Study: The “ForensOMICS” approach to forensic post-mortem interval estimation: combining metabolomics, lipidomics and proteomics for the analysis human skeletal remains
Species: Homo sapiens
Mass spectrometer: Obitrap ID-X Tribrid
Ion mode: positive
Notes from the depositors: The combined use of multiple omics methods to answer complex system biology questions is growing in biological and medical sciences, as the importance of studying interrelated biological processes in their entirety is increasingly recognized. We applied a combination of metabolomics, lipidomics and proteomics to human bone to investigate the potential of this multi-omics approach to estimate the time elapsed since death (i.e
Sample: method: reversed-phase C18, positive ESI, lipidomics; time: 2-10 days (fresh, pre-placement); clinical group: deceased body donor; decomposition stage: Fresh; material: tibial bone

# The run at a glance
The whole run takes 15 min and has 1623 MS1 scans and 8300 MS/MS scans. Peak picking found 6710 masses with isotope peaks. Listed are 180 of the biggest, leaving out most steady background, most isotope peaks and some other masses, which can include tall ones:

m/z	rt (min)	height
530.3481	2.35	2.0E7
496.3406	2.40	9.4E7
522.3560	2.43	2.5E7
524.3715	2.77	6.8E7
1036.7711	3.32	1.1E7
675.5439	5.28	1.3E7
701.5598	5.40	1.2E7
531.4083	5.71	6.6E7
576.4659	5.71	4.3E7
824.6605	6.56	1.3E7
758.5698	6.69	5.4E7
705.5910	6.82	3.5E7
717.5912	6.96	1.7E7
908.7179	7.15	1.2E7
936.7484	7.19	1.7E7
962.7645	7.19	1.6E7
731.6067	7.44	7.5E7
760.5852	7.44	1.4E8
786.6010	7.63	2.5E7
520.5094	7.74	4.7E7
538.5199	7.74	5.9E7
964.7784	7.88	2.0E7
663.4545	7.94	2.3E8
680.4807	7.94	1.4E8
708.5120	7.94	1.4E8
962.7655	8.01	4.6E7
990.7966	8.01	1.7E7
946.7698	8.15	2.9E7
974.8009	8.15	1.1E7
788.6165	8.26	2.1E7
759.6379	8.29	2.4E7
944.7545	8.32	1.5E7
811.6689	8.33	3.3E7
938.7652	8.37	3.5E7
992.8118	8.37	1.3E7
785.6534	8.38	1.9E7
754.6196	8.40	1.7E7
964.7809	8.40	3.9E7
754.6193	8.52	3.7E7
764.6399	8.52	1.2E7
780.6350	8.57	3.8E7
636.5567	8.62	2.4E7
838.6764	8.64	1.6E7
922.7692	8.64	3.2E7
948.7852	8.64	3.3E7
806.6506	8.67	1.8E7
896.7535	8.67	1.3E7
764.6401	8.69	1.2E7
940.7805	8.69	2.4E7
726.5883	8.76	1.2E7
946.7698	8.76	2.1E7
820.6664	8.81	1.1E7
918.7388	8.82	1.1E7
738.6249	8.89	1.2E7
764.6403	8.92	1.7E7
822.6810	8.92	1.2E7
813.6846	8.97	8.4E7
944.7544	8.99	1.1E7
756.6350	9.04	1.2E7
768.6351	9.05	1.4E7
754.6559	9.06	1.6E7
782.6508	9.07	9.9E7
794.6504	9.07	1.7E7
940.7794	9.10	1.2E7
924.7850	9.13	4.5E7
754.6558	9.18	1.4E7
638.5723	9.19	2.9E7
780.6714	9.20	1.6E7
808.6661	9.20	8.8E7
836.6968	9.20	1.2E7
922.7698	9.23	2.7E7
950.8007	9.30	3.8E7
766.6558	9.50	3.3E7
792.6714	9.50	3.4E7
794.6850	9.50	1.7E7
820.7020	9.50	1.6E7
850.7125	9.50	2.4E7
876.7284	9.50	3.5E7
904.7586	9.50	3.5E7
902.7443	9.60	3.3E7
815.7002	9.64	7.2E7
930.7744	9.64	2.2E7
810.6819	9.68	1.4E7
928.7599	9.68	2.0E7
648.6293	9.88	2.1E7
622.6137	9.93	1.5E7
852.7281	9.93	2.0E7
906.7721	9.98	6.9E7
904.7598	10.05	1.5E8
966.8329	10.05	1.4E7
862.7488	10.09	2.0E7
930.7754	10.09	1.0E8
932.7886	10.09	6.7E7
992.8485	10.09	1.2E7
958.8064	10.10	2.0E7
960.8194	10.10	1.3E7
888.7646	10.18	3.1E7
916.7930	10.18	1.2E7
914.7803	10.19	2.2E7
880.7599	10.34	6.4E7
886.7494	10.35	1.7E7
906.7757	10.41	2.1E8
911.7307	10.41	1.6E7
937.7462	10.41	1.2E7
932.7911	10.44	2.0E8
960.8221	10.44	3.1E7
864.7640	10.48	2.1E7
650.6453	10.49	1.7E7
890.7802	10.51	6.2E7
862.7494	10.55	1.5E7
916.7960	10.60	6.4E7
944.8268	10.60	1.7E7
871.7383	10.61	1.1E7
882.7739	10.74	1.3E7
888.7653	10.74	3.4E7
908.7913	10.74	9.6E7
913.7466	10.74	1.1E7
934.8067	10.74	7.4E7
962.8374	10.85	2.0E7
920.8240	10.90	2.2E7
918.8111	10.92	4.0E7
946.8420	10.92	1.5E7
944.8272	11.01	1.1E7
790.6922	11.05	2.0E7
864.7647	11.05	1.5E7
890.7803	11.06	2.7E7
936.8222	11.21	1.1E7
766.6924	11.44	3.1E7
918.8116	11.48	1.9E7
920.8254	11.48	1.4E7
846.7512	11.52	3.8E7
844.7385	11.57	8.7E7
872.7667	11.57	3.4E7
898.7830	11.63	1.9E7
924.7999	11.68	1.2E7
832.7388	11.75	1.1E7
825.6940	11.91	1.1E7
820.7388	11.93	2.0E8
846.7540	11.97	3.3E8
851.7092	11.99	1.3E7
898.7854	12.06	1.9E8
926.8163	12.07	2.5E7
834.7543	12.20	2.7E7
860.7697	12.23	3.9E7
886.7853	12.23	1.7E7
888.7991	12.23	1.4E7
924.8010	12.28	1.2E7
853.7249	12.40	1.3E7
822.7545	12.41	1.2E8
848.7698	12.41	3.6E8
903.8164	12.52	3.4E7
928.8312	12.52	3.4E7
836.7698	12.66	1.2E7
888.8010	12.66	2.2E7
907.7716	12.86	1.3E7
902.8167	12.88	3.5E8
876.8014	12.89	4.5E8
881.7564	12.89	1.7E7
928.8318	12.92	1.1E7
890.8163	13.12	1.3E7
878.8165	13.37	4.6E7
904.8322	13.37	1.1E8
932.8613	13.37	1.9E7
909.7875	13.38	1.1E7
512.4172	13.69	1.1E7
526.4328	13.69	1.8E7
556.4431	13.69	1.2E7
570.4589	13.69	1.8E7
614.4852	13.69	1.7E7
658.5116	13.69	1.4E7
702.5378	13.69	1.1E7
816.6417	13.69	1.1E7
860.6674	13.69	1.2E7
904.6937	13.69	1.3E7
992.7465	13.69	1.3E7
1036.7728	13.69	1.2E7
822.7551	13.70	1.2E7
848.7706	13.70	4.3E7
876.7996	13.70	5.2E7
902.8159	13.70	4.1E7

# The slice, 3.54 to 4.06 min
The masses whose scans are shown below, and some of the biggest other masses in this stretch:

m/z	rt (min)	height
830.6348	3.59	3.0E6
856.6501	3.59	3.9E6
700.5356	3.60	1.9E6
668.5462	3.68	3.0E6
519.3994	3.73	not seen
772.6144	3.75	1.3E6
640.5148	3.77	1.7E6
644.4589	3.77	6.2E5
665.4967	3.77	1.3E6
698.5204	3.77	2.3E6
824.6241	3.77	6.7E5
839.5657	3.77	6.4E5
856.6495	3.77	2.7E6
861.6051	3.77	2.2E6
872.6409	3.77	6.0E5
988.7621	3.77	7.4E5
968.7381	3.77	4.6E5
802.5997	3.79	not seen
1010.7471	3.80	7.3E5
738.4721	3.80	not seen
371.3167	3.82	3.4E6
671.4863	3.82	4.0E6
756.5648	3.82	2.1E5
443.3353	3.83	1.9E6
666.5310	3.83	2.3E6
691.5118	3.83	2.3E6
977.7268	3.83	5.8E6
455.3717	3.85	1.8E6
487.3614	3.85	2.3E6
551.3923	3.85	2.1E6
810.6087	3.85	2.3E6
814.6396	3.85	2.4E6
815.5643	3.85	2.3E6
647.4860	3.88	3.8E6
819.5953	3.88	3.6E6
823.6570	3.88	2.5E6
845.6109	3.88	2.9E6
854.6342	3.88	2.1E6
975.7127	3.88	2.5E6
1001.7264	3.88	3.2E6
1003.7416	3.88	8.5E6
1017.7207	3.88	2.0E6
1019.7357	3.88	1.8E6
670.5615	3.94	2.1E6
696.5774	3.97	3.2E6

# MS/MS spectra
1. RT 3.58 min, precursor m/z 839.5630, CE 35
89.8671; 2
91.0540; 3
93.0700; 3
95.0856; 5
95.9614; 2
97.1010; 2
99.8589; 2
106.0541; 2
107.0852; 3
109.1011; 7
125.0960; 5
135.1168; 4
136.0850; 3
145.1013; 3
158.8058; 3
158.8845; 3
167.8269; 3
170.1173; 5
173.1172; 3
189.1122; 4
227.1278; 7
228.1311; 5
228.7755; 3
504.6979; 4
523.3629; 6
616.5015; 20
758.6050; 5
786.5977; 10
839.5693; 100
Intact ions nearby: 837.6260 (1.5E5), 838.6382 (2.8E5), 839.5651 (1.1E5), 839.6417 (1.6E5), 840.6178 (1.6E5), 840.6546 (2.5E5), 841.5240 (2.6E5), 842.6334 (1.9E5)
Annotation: Fragments with one fitting formula: 173.1172 C9H17O3+, 145.1013 C11H13+, 135.1168 C10H15+, 125.0960 C8H13O+, 109.1011 C8H13+, 107.0852 C8H11+, 97.1010 C7H13+, 95.0856 C7H11+, 93.0700 C7H9+, 91.0540 C7H7+. The spectrum may be mixed.

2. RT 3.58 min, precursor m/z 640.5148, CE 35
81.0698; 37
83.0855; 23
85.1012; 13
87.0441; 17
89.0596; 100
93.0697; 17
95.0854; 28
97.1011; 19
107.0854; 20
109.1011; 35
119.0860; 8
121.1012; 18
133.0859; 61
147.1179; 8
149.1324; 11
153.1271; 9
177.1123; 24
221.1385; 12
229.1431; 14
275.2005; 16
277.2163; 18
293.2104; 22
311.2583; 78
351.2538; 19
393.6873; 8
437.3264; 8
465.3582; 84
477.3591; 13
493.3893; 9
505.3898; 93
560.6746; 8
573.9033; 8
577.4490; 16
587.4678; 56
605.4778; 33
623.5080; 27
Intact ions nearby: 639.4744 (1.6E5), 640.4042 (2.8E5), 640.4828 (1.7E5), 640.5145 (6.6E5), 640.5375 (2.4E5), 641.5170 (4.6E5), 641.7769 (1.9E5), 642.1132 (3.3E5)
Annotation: Ion formula probably C37H70NO7+. The spectrum may be mixed.
Peak formulas, by exact mass: 623.5080 C37H69NO6+•; 605.4778 C37H65O6+ (loss of H2O + NH3); 587.4678 C37H63O5+ (loss of 2 H2O + NH3); 493.3893 C30H53O5+; 465.3582 C28H49O5+; 437.3264 C26H45O5+; 351.2538 C21H35O4+; 311.2583 C19H35O3+; 293.2104 C18H29O3+; 277.2163 C18H29O2+; 275.2005 C18H27O2+; 229.1431 C12H21O4+; 153.1271 C10H17O+; 149.1324 C11H17+; 119.0860 C9H11+; 109.1011 C8H13+; 107.0854 C8H11+; 97.1011 C7H13+; 95.0854 C7H11+; 93.0697 C7H9+; 87.0441 C4H7O2+; 85.1012 C6H13+; 83.0855 C6H11+; 81.0698 C6H9+

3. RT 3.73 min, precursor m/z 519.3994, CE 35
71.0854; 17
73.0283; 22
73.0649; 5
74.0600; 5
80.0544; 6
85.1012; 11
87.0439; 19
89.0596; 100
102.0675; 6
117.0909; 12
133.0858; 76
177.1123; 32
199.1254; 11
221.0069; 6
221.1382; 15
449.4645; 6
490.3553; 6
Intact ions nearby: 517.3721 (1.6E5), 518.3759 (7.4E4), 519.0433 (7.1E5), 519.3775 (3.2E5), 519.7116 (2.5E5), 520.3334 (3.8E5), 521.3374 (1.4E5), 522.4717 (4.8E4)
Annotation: Formula candidates: C27H55N2O7+ 0.30. Fragments with one fitting formula: 89.0596 C4H9O2+, 87.0439 C4H7O2+, 85.1012 C6H13+, 73.0649 C4H9O+, 73.0283 C3H5O2+, 71.0854 C5H11+. Often a marker: 89.0596 (polyethylene glycol unit); isomers are possible.

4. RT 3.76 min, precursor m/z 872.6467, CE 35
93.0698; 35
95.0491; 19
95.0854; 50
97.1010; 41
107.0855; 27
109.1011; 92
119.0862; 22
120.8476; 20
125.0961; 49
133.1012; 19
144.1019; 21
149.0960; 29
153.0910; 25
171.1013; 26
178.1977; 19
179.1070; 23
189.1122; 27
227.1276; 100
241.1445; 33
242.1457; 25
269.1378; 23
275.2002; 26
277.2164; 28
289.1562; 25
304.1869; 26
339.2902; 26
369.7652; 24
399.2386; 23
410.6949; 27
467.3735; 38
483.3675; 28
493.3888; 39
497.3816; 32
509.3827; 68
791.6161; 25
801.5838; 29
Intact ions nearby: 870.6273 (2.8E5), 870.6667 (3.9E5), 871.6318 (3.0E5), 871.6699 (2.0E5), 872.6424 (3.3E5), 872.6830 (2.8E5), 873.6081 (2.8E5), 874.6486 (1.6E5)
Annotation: Fragments with one fitting formula: 149.0960 C10H13O+, 144.1019 C7H14NO2+, 125.0961 C8H13O+, 119.0862 C9H11+, 109.1011 C8H13+, 107.0855 C8H11+, 97.1010 C7H13+, 95.0854 C7H11+, 95.0491 C6H7O+, 93.0698 C7H9+.

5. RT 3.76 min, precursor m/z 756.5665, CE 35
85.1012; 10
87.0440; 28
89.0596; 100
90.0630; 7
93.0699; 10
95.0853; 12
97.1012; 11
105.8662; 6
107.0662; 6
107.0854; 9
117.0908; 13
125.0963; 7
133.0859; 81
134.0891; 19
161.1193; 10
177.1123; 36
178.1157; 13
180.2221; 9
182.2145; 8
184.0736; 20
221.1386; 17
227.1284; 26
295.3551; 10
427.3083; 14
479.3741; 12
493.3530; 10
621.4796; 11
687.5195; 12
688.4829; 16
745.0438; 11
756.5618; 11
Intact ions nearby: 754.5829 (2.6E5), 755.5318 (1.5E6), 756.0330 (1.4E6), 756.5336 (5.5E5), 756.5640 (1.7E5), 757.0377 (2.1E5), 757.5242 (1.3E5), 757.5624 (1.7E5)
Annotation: Fragments with one fitting formula: 125.0963 C8H13O+, 107.0854 C8H11+, 97.1012 C7H13+, 95.0853 C7H11+, 93.0699 C7H9+, 89.0596 C4H9O2+, 87.0440 C4H7O2+, 85.1012 C6H13+. Often a marker: 89.0596 (polyethylene glycol unit); isomers are possible. The spectrum may be mixed.

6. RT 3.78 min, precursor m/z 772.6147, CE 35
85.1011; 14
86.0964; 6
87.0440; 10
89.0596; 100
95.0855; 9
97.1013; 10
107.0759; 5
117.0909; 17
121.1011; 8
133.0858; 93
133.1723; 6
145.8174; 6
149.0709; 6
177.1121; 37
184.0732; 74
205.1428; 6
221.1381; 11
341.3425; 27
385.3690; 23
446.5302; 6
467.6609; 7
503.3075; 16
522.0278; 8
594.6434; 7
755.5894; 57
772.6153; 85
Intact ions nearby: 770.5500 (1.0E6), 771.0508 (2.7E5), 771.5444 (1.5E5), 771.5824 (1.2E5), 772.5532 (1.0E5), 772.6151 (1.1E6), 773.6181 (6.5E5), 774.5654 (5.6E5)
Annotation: Losses from the precursor: NH3 to 755.5894. Fragments with one fitting formula: 97.1013 C7H13+, 95.0855 C7H11+, 89.0596 C4H9O2+, 87.0440 C4H7O2+, 86.0964 C5H12N+, 85.1011 C6H13+. Often a marker: 89.0596 (polyethylene glycol unit); isomers are possible.

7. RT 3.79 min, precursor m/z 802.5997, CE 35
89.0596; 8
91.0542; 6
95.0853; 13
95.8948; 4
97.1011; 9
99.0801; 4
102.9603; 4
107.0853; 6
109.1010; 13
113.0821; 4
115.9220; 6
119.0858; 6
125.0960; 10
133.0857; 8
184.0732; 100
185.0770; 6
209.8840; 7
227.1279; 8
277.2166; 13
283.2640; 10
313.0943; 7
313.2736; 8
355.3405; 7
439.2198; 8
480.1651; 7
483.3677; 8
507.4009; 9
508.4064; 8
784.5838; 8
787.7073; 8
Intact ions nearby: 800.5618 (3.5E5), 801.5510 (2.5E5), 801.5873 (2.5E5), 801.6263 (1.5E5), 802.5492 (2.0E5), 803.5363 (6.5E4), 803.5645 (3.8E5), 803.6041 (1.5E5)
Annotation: Probably PC 36:2;O, C44H84NO9P, as [M+H]+. A better scan would help confirm this.
Peak formulas, by exact mass: 784.5838 C44H83NO8P+ (loss of H2O); 483.3677 C28H51O6+; 313.2736 C19H37O3+; 283.2640 C18H35O2+; 277.2166 C18H29O2+; 227.1279 C12H19O4+; 184.0732 C5H15NO4P+; 125.0960 C8H13O+; 119.0858 C9H11+; 109.1010 C8H13+; 107.0853 C8H11+; 99.0801 C6H11O+; 97.1011 C7H13+; 95.0853 C7H11+; 91.0542 C7H7+

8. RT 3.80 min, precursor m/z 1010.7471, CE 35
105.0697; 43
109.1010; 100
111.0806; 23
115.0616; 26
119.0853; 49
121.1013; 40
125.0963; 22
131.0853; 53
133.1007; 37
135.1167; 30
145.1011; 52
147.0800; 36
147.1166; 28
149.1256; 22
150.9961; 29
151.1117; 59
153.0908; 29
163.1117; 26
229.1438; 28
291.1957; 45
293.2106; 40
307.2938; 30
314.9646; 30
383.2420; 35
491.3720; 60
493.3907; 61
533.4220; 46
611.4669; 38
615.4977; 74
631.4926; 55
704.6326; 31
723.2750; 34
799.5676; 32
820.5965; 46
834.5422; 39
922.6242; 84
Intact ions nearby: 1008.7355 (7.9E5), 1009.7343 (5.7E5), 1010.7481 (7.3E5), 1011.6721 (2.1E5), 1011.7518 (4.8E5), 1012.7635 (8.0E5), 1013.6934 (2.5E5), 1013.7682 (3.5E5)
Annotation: Fragments with one fitting formula: 163.1117 C11H15O+, 151.1117 C10H15O+, 147.1166 C11H15+, 145.1011 C11H13+, 135.1167 C10H15+, 131.0853 C10H11+, 125.0963 C8H13O+, 119.0853 C9H11+, 111.0806 C7H11O+, 109.1010 C8H13+, 105.0697 C8H9+.

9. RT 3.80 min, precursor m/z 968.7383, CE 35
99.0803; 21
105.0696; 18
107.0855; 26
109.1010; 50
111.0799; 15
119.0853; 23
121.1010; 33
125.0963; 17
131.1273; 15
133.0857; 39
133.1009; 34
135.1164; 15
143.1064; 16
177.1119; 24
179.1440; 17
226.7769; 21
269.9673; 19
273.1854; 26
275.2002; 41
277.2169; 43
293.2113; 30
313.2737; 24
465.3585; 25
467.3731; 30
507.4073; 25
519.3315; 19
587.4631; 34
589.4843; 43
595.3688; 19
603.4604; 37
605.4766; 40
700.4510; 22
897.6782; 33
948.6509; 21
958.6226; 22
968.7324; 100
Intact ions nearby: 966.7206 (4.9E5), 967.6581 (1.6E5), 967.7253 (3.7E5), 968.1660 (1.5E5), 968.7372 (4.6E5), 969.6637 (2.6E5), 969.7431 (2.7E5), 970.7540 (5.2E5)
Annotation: Fragments with one fitting formula: 135.1164 C10H15+, 125.0963 C8H13O+, 119.0853 C9H11+, 109.1010 C8H13+, 107.0855 C8H11+, 105.0696 C8H9+.

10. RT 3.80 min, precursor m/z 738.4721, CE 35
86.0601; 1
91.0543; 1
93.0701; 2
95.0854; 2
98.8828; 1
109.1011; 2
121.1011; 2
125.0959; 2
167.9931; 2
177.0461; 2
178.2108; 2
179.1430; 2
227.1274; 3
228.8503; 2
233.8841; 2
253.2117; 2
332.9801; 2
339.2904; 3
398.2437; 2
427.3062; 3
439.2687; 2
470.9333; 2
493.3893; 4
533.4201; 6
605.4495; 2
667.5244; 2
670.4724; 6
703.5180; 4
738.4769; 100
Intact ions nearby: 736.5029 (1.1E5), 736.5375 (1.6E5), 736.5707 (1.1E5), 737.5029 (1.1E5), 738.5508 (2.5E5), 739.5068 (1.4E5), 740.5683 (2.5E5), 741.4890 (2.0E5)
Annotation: Fragments with one fitting formula: 109.1011 C8H13+, 95.0854 C7H11+, 93.0701 C7H9+, 91.0543 C7H7+, 86.0601 C4H8NO+. Often a marker: 91.0543 (benzyl or tropylium); isomers are possible.

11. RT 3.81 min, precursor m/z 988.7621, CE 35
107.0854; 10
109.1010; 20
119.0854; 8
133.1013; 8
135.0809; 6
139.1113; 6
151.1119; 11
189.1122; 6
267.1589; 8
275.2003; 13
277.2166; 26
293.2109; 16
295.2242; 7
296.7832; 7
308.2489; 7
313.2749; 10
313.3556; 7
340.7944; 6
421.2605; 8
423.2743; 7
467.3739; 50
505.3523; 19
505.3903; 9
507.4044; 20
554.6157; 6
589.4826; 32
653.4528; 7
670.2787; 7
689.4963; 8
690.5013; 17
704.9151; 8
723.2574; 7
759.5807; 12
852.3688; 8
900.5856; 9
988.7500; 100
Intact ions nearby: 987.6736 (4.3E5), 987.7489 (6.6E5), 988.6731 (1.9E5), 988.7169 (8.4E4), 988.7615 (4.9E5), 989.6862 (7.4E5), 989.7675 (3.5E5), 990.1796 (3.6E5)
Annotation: Fragments with one fitting formula: 151.1119 C10H15O+, 135.0809 C9H11O+, 119.0854 C9H11+, 109.1010 C8H13+, 107.0854 C8H11+.

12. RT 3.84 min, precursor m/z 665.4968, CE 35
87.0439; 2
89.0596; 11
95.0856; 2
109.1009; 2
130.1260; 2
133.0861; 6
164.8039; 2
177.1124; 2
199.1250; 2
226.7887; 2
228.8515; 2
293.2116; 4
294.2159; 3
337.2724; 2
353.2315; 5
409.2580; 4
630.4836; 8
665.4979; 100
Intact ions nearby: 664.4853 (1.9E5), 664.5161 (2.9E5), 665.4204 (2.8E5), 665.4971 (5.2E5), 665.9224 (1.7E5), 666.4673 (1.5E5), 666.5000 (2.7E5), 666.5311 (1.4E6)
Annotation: Ion formula probably C37H70NaO8+. The spectrum may be mixed.
Peak formulas, by exact mass: 665.4979 precursor; 353.2315 C20H33O5+; 293.2116 C18H29O3+; 109.1009 C8H13+; 95.0856 C7H11+; 87.0439 C4H7O2+

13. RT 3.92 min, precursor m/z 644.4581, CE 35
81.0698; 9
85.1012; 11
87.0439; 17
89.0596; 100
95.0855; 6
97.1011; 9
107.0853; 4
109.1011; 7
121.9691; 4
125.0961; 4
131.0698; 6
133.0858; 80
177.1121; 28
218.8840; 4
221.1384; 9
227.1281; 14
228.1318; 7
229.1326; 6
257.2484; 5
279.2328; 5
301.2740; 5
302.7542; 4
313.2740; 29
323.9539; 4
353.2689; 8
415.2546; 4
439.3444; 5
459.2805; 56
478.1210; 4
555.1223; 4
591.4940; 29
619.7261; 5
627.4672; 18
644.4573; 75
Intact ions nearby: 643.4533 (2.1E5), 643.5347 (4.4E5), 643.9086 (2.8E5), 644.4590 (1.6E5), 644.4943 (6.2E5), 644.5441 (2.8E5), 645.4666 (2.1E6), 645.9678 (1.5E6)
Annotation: Fragments with one fitting formula: 109.1011 C8H13+, 97.1011 C7H13+, 95.0855 C7H11+, 89.0596 C4H9O2+, 87.0439 C4H7O2+, 85.1012 C6H13+, 81.0698 C6H9+. Often a marker: 89.0596 (polyethylene glycol unit); isomers are possible. The spectrum may be mixed.

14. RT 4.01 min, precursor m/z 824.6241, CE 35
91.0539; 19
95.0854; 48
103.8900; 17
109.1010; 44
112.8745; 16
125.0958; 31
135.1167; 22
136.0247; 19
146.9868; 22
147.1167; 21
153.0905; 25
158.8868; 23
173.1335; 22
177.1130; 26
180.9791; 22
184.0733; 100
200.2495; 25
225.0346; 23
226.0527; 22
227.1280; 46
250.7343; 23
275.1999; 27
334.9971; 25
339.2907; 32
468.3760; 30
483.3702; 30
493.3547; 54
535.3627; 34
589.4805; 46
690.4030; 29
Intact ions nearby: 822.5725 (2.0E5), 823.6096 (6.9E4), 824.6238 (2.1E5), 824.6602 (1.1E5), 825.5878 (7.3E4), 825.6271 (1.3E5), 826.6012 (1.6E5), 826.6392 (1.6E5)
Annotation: Fragments with one fitting formula: 147.1167 C11H15+, 135.1167 C10H15+, 109.1010 C8H13+, 95.0854 C7H11+, 91.0539 C7H7+. Often a marker: 91.0539 (benzyl or tropylium); isomers are possible.

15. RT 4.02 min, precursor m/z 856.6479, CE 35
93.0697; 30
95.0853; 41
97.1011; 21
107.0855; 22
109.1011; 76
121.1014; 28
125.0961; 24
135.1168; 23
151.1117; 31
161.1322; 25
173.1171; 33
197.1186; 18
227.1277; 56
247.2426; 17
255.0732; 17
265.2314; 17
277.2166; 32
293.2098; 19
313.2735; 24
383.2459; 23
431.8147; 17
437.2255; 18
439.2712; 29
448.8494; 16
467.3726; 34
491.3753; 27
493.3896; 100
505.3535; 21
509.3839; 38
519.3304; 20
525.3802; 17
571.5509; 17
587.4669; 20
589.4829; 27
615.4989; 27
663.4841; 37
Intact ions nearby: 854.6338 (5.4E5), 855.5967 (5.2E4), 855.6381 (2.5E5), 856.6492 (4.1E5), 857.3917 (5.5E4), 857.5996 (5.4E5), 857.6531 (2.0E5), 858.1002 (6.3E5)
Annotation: Fragments with one fitting formula: 161.1322 C12H17+, 151.1117 C10H15O+, 135.1168 C10H15+, 125.0961 C8H13O+, 109.1011 C8H13+, 107.0855 C8H11+, 97.1011 C7H13+, 95.0853 C7H11+, 93.0697 C7H9+.

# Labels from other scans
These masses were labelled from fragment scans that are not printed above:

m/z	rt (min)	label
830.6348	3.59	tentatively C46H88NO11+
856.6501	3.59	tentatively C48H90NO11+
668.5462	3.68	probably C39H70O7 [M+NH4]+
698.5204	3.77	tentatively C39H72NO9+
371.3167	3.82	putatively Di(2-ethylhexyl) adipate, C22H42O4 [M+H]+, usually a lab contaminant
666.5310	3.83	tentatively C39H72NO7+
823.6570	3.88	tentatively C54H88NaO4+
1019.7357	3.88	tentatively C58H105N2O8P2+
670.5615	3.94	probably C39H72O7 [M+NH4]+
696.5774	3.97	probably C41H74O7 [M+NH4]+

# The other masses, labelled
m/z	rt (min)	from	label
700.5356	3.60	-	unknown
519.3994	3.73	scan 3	unknown
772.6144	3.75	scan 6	unknown
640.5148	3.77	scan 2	tentatively C37H70NO7+ (the spectrum may be mixed)
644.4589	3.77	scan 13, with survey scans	probably an isotope peak of 643.4547
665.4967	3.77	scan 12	tentatively C37H70NaO8+ (the spectrum may be mixed)
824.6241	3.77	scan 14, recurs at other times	unknown (perhaps background, or a peak's tail)
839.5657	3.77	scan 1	unknown
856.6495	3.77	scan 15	unknown
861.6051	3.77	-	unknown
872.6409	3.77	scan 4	unknown
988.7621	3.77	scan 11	unknown
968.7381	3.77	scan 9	unknown
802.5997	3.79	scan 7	likely PC 36:2;O, C44H84NO9P [M+H]+ (not in the survey scan, so doubtful)
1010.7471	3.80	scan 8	unknown
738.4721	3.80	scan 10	unknown
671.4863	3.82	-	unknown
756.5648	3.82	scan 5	unknown
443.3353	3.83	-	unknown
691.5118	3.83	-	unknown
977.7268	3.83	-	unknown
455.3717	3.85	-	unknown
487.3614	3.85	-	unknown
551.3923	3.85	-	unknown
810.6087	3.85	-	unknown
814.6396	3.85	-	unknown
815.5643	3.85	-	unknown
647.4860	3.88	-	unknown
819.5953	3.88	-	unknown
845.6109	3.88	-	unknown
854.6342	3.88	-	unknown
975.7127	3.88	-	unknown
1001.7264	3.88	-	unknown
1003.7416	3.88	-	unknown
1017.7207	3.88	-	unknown